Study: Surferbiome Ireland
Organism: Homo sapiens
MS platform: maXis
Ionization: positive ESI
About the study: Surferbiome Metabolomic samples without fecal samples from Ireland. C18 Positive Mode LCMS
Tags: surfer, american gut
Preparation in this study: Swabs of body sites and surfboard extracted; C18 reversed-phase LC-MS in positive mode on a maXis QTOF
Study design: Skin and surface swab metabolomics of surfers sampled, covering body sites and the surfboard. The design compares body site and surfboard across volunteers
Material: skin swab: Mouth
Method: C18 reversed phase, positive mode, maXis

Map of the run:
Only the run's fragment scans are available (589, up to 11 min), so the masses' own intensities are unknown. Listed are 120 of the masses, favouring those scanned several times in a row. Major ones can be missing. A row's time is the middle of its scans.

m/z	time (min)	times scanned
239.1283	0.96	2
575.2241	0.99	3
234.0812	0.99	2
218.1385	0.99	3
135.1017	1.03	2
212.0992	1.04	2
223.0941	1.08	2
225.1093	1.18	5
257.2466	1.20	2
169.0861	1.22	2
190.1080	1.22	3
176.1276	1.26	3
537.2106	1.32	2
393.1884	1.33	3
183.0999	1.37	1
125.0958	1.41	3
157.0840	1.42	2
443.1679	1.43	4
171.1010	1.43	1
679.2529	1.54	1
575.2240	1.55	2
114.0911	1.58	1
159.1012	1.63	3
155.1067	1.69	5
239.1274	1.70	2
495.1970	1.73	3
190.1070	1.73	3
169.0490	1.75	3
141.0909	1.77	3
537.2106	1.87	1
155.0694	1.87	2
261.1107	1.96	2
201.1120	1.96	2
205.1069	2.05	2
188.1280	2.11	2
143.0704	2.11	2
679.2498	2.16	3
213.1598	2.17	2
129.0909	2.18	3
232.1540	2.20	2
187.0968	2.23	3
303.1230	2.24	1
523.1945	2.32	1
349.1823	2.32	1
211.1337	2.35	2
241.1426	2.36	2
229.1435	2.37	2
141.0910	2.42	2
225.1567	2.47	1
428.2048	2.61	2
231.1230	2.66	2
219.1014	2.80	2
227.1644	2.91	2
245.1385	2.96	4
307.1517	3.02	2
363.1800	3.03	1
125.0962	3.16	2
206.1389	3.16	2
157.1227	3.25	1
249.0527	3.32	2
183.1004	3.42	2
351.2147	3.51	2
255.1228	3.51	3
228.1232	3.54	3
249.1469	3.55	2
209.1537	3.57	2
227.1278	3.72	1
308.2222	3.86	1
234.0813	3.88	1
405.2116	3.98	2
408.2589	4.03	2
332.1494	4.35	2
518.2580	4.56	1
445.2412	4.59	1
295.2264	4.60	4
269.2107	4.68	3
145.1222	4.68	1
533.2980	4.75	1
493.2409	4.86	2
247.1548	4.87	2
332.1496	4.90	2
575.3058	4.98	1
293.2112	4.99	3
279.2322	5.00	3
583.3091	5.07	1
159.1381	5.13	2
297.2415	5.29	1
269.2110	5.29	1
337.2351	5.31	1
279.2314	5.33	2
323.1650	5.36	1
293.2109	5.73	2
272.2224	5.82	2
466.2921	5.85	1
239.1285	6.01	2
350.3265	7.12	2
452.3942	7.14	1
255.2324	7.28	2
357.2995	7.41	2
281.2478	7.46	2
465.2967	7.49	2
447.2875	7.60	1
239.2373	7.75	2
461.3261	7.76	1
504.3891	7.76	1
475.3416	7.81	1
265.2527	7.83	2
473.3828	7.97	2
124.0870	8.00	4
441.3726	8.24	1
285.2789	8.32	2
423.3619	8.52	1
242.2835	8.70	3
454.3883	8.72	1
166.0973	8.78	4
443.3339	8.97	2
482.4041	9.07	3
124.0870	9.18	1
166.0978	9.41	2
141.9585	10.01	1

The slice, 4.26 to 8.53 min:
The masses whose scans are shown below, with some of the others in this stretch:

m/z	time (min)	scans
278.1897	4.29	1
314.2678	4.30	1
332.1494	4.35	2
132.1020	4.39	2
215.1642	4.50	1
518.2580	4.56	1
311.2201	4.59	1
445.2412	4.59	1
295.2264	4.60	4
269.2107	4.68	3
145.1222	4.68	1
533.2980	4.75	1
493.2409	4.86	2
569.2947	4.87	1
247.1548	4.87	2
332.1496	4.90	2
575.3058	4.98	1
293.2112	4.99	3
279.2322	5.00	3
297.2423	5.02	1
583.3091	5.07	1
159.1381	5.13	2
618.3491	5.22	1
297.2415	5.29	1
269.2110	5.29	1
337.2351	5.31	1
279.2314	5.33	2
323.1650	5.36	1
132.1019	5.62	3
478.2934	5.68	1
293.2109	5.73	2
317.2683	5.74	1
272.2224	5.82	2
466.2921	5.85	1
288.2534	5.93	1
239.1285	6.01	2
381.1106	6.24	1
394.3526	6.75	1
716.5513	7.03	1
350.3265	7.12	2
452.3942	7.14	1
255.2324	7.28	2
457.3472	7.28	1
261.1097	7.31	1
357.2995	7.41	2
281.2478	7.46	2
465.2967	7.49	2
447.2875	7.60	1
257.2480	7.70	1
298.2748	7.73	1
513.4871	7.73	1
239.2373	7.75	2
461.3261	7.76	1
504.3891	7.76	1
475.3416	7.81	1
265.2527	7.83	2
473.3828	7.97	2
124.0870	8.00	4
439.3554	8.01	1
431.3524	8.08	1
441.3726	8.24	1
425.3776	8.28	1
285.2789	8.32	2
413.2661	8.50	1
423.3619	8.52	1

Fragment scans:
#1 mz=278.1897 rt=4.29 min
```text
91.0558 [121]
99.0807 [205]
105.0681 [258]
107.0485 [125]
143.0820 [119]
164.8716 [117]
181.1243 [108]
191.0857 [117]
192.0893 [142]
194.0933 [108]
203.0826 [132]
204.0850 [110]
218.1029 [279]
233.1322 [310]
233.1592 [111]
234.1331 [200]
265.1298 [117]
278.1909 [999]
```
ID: Ion formula C20H24N+; adduct and structure open. This scan alone may not settle the call. Much of the strong signal is not assigned to this ion.

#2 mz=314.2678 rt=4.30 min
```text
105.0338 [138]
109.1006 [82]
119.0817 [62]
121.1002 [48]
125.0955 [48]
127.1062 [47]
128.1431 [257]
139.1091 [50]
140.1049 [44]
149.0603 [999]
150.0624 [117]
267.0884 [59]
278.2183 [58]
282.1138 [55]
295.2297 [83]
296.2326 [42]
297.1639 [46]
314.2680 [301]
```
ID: Ion formula probably C18H36NO3+. This scan alone may not settle the call.

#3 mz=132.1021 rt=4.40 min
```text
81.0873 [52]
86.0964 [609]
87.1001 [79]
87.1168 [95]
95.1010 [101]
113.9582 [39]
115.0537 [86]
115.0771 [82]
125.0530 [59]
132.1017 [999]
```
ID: Likely formula C6H13NO2 ([M+H]+, ion C6H14NO2+). Likely class: Carboxylic acids and derivatives.
Peaks: 132.1017: C6H14NO2+ (precursor) | 86.0964: C5H12N+ (CH2O2 lost)
Ranked candidates for C6H13NO2 [M+H]+: Leucine, CC(C)CC(N)C(=O)O: 0.26 | Isoleucine, CCC(C)C(N)C(=O)O: 0.04 | not listed: 0.70

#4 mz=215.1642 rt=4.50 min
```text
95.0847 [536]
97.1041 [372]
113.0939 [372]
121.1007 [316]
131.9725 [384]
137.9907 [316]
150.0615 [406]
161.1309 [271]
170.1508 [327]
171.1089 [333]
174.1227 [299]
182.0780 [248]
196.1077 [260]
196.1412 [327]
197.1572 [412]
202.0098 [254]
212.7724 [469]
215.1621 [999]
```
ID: Precursor loses 3 H2O to 161.1309.

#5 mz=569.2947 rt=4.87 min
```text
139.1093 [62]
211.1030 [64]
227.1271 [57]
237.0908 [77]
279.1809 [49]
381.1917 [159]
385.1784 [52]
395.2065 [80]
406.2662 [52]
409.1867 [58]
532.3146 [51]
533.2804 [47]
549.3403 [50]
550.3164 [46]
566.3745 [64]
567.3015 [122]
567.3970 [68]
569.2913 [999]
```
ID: Not annotated.

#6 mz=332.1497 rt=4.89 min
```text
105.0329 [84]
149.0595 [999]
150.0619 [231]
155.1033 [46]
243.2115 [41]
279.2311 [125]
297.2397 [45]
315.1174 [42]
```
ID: Ion formula C18H22NO5+; adduct and structure open.
Peaks: 149.0595: C9H9O2+ | 105.0329: C7H5O+

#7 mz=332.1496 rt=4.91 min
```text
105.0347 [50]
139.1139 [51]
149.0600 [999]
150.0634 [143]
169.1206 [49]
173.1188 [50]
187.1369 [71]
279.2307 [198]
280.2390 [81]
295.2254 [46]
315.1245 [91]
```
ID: Ion formula C18H22NO5+; adduct and structure open.
Peaks: 315.1245: C18H19O5+ (NH3 lost) | 149.0600: C9H9O2+

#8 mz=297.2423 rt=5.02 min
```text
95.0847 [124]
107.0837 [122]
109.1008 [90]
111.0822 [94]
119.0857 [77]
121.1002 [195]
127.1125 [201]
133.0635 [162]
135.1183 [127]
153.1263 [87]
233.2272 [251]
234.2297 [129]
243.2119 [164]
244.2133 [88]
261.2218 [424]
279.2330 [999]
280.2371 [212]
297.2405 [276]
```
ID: Ion formula C18H33O3+; adduct and structure open.
Peaks: 297.2405: C18H33O3+ (precursor) | 279.2330: C18H31O2+ (H2O lost) | 261.2218: C18H29O+ (2 H2O lost) | 243.2119: C18H27+ (3 H2O lost) | 233.2272: C17H29+ (CH2O2 + H2O lost) | 127.1125: C8H15O+ | 121.1002: C9H13+ | 119.0857: C9H11+ | 109.1008: C8H13+ | 95.0847: C7H11+

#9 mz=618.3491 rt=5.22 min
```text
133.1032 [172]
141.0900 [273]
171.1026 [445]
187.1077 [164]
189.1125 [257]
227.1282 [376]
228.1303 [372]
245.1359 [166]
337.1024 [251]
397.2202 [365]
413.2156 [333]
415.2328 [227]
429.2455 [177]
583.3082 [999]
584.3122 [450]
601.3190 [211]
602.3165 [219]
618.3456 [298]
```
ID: Precursor loses NH3 to 601.3190, H2O + NH3 to 583.3082. Fragments with one fitting formula: 171.1026 C9H15O3+.

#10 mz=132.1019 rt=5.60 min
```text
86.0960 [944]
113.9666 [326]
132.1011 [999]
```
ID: Likely formula C6H13NO2 ([M+H]+, ion C6H14NO2+). Likely class: Carboxylic acids and derivatives.
Peaks: 132.1011: C6H14NO2+ (precursor) | 86.0960: C5H12N+ (CH2O2 lost)
Ranked candidates for C6H13NO2 [M+H]+: Leucine, CC(C)CC(N)C(=O)O: 0.23 | Isoleucine, CCC(C)C(N)C(=O)O: 0.10 | not listed: 0.67

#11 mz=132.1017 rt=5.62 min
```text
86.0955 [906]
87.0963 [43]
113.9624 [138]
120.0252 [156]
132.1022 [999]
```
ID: Likely formula C6H13NO2 ([M+H]+, ion C6H14NO2+).
Peaks: 132.1022: C6H14NO2+ (precursor) | 86.0955: C5H12N+ (CH2O2 lost)
Ranked candidates for C6H13NO2 [M+H]+: Leucine, CC(C)CC(N)C(=O)O: 0.31 | Isoleucine, CCC(C)C(N)C(=O)O: 0.06 | not listed: 0.63

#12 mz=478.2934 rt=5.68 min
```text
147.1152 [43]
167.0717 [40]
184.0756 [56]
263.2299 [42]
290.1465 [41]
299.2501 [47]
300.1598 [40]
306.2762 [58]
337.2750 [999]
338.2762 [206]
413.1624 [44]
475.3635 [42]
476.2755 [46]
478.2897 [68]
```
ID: Ion formula C23H45NO7P+; adduct and structure open. Likely class: Glycerophospholipids.
Peaks: 478.2897: C23H45NO7P+ (precursor) | 337.2750: C21H37O3+ | 184.0756: C12H10NO+

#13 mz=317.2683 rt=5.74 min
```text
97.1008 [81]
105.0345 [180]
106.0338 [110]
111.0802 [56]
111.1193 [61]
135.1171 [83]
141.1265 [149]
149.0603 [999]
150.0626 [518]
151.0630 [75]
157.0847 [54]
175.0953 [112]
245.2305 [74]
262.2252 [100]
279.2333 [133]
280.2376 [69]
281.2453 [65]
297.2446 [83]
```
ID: Ion formula C18H37O4+; adduct and structure open. This scan alone may not settle the call.

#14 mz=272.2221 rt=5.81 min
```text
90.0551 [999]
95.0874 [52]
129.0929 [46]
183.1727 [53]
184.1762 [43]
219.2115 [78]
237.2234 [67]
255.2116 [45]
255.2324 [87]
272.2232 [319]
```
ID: Likely formula C15H29NO3 ([M+H]+, ion C15H30NO3+).
Peaks: 272.2232: C15H30NO3+ (precursor) | 90.0551: C3H8NO2+
Ranked candidates for C15H29NO3 [M+H]+: N-Dodecanoyl-N-methylglycine, CCCCCCCCCCCC(=O)N(C)CC(=O)O: 0.06 | 2-(dodecanoylamino)propanoic acid, CCCCCCCCCCCC(=O)NC(C)C(=O)O: 0.05 | not listed: 0.89

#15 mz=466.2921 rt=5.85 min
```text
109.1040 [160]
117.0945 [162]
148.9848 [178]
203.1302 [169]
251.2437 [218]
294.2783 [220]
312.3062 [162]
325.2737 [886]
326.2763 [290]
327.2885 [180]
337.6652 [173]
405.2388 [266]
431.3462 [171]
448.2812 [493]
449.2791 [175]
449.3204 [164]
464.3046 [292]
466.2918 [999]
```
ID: lysophosphatidylethanolamine; LPE 17:1; C22H44NO7P; [M+H]+.
Peaks: 466.2918: C22H45NO7P+ (precursor) | 448.2812: C22H43NO6P+ (H2O lost) | 405.2388: C20H38O6P+ (C2H7NO lost) | 327.2885: C20H39O3+ | 325.2737: C20H37O3+ | 294.2783: C19H36NO+ | 203.1302: C13H17NO+•

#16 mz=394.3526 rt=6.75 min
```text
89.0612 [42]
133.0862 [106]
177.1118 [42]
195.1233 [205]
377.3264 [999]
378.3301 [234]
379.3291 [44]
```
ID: Likely formula C21H44O5 ([M+NH4]+, ion C21H48NO5+).
Peaks: 377.3264: C21H45O5+ (NH3 lost) | 195.1233: C8H19O5+
Ranked candidates for C21H44O5 [M+NH4]+: 2-[2-[2-(2-tridecoxyethoxy)ethoxy]ethoxy]ethanol, CCCCCCCCCCCCCOCCOCCOCCOCCO: 0.24 | 2-[2-[2-[2-(11-methyldodecoxy)ethoxy]ethoxy]ethoxy]ethanol, CC(C)CCCCCCCCCCOCCOCCOCCOCCO: 0.10 | CCCCCCCCCC(C)CCOCCOCCOCCOCCO (in silico): 0.03 | not listed: 0.63

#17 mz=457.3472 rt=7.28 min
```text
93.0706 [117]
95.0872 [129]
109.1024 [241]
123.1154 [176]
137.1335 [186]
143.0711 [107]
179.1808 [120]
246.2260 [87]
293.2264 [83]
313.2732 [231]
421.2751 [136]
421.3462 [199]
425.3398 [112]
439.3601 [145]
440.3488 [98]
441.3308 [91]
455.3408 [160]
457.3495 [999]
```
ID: Fragments with one fitting formula: 143.0711 C7H11O3+, 137.1335 C10H17+, 93.0706 C7H9+.

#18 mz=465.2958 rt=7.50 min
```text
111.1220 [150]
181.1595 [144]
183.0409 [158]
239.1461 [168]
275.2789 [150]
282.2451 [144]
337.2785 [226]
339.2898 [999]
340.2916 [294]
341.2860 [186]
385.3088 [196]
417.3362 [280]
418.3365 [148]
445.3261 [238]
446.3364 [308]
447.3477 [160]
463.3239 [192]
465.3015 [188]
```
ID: Ion formula probably C23H46O7P+. This scan alone may not settle the call. Much of the strong signal is not assigned to this ion.

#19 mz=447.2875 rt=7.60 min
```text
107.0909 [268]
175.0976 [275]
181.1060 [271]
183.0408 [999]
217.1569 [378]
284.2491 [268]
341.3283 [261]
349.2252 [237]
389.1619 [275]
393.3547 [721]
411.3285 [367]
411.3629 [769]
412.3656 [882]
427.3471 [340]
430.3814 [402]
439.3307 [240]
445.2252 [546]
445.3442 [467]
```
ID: Ion formula probably C23H44O6P+. Another ion of the same compound would help confirm this. Much of the strong signal is not assigned to this ion.

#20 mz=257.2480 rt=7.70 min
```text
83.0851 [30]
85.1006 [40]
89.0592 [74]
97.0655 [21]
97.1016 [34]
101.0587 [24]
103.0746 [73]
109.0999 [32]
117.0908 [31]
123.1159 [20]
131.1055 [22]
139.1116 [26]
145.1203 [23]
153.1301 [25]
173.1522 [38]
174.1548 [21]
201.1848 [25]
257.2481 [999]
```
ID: [M+H]+ of C16H32O2; probably Palmitic acid, CCCCCCCCCCCCCCCC(=O)O or a near isomer. Likely class: Fatty Acyls.
Peaks: 257.2481: C16H33O2+ (precursor) | 201.1848: C12H25O2+ (C4H8 lost) | 139.1116: C9H15O+ | 123.1159: C9H15+ | 117.0908: C6H13O2+ | 103.0746: C5H11O2+ | 101.0587: C5H9O2+ | 97.1016: C7H13+ | 97.0655: C6H9O+ | 85.1006: C6H13+ | 83.0851: C6H11+
Ranked candidates for C16H32O2 [M+H]+: Palmitic acid, CCCCCCCCCCCCCCCC(=O)O: 0.45 | Methyl pentadecanoate, CCCCCCCCCCCCCCC(=O)OC: 0.06 | not listed: 0.49

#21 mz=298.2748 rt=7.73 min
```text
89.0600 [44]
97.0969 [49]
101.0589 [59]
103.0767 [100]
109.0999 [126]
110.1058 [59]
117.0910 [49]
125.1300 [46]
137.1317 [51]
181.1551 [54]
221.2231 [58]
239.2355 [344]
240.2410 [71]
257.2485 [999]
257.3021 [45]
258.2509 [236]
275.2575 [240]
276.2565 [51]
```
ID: Ion formula C18H36NO2+; adduct and structure open. This scan alone may not settle the call.
Peaks: 257.2485: C16H33O2+ (C2H3N lost) | 239.2355: C16H31O+ (C2H5NO lost) | 137.1317: C10H17+ | 117.0910: C6H13O2+ | 101.0589: C5H9O2+

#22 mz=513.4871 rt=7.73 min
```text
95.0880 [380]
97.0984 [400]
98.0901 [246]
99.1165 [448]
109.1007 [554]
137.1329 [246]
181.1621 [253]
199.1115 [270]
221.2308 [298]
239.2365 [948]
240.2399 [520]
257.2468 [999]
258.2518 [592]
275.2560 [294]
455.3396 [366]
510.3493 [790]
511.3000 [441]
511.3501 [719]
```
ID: Comes out with scan 20, and together they fit one molecule, C16H32O2, as [M+H]+ there and [2M+H]+ here. The ion is then C32H65O4+.

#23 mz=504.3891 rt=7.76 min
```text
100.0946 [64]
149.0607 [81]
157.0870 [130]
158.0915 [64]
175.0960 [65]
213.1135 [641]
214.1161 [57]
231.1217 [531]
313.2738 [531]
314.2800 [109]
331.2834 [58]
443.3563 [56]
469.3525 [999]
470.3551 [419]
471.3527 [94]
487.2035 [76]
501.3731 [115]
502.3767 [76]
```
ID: Ion formula C27H54NO7+; adduct and structure open. Likely class: Glycerolipids.
Peaks: 469.3525: C27H49O6+ (H2O + NH3 lost) | 331.2834: C19H39O4+ | 313.2738: C19H37O3+ | 231.1217: C11H19O5+ | 213.1135: C14H15NO+• | 175.0960: C8H15O4+ | 149.0607: C9H9O2+

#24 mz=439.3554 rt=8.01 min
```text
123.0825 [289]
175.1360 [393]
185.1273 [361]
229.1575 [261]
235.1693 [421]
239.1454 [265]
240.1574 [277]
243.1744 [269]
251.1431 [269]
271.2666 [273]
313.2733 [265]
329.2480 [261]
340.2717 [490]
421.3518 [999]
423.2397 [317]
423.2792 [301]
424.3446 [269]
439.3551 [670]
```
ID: Ion formula probably C30H47O2+. This scan alone may not settle the call. Much of the strong signal is not assigned to this ion.

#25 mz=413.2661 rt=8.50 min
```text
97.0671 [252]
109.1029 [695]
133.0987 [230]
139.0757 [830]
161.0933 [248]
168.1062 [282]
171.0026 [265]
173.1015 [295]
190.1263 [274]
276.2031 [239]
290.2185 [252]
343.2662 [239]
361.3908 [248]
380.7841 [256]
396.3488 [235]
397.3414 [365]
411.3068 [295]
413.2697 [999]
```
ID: Unknown.

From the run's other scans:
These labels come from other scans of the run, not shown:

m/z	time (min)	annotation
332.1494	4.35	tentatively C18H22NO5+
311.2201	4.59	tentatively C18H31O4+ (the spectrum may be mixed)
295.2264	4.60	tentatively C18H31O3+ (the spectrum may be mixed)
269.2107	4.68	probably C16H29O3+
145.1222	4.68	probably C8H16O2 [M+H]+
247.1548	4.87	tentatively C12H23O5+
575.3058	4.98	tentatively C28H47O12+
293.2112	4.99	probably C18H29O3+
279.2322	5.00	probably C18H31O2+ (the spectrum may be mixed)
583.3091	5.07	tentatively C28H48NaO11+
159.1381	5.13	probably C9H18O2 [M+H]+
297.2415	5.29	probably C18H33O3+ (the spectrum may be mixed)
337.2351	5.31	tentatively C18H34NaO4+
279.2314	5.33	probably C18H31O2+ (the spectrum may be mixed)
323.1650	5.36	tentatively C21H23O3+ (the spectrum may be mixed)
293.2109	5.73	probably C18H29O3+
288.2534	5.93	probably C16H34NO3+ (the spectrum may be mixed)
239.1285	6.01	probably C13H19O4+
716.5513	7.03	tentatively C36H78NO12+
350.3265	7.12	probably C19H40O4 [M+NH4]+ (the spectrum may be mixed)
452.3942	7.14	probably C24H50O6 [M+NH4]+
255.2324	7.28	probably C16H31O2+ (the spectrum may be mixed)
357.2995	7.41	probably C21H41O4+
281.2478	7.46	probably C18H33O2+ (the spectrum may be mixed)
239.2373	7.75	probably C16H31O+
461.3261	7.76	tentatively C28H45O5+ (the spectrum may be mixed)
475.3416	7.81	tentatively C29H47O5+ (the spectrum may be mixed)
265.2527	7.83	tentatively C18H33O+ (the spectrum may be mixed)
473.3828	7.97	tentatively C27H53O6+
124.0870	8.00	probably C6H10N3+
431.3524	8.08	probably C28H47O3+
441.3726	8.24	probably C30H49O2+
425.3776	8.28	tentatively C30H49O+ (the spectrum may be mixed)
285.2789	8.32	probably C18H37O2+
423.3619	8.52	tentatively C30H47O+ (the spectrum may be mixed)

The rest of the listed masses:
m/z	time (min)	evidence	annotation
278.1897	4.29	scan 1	probably C20H24N+ (the spectrum may be mixed)
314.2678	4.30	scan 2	tentatively C18H36NO3+
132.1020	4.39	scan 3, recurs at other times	probably C6H13NO2 [M+H]+ (perhaps background, or a peak's tail)
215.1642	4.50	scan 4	not assigned
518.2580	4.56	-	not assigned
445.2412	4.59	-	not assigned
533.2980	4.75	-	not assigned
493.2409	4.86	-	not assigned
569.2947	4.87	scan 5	not assigned
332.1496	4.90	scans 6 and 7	C18H22NO5+
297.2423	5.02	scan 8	C18H33O3+
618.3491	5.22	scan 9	not assigned
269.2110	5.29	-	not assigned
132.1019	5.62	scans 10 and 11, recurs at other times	probably C6H13NO2 [M+H]+ (perhaps background, or a peak's tail)
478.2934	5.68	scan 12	C23H45NO7P+
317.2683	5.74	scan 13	probably C18H37O4+
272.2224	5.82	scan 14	probably C15H29NO3 [M+H]+
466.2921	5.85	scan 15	LPE 17:1, C22H44NO7P [M+H]+
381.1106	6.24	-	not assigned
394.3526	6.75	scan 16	probably C21H44O5 [M+NH4]+
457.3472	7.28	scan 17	not assigned
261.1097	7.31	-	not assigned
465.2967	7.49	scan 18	tentatively C23H46O7P+ (the spectrum may be mixed)
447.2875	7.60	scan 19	tentatively C23H44O6P+ (the spectrum may be mixed)
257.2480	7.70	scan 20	likely Palmitic acid or an isomer, C16H32O2 [M+H]+
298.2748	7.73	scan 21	probably C18H36NO2+
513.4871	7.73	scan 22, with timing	probably [2M+H]+ of the molecule that gives 257.2480 (likely Palmitic acid or an isomer)
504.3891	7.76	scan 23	C27H54NO7+
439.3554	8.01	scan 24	tentatively C30H47O2+ (the spectrum may be mixed)
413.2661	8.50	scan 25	not assigned

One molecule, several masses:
- At 7.70 min, 2 masses probably come from one molecule, likely Palmitic acid or an isomer (C16H32O2): 257.2480 [M+H]+ and 513.4871 [2M+H]+.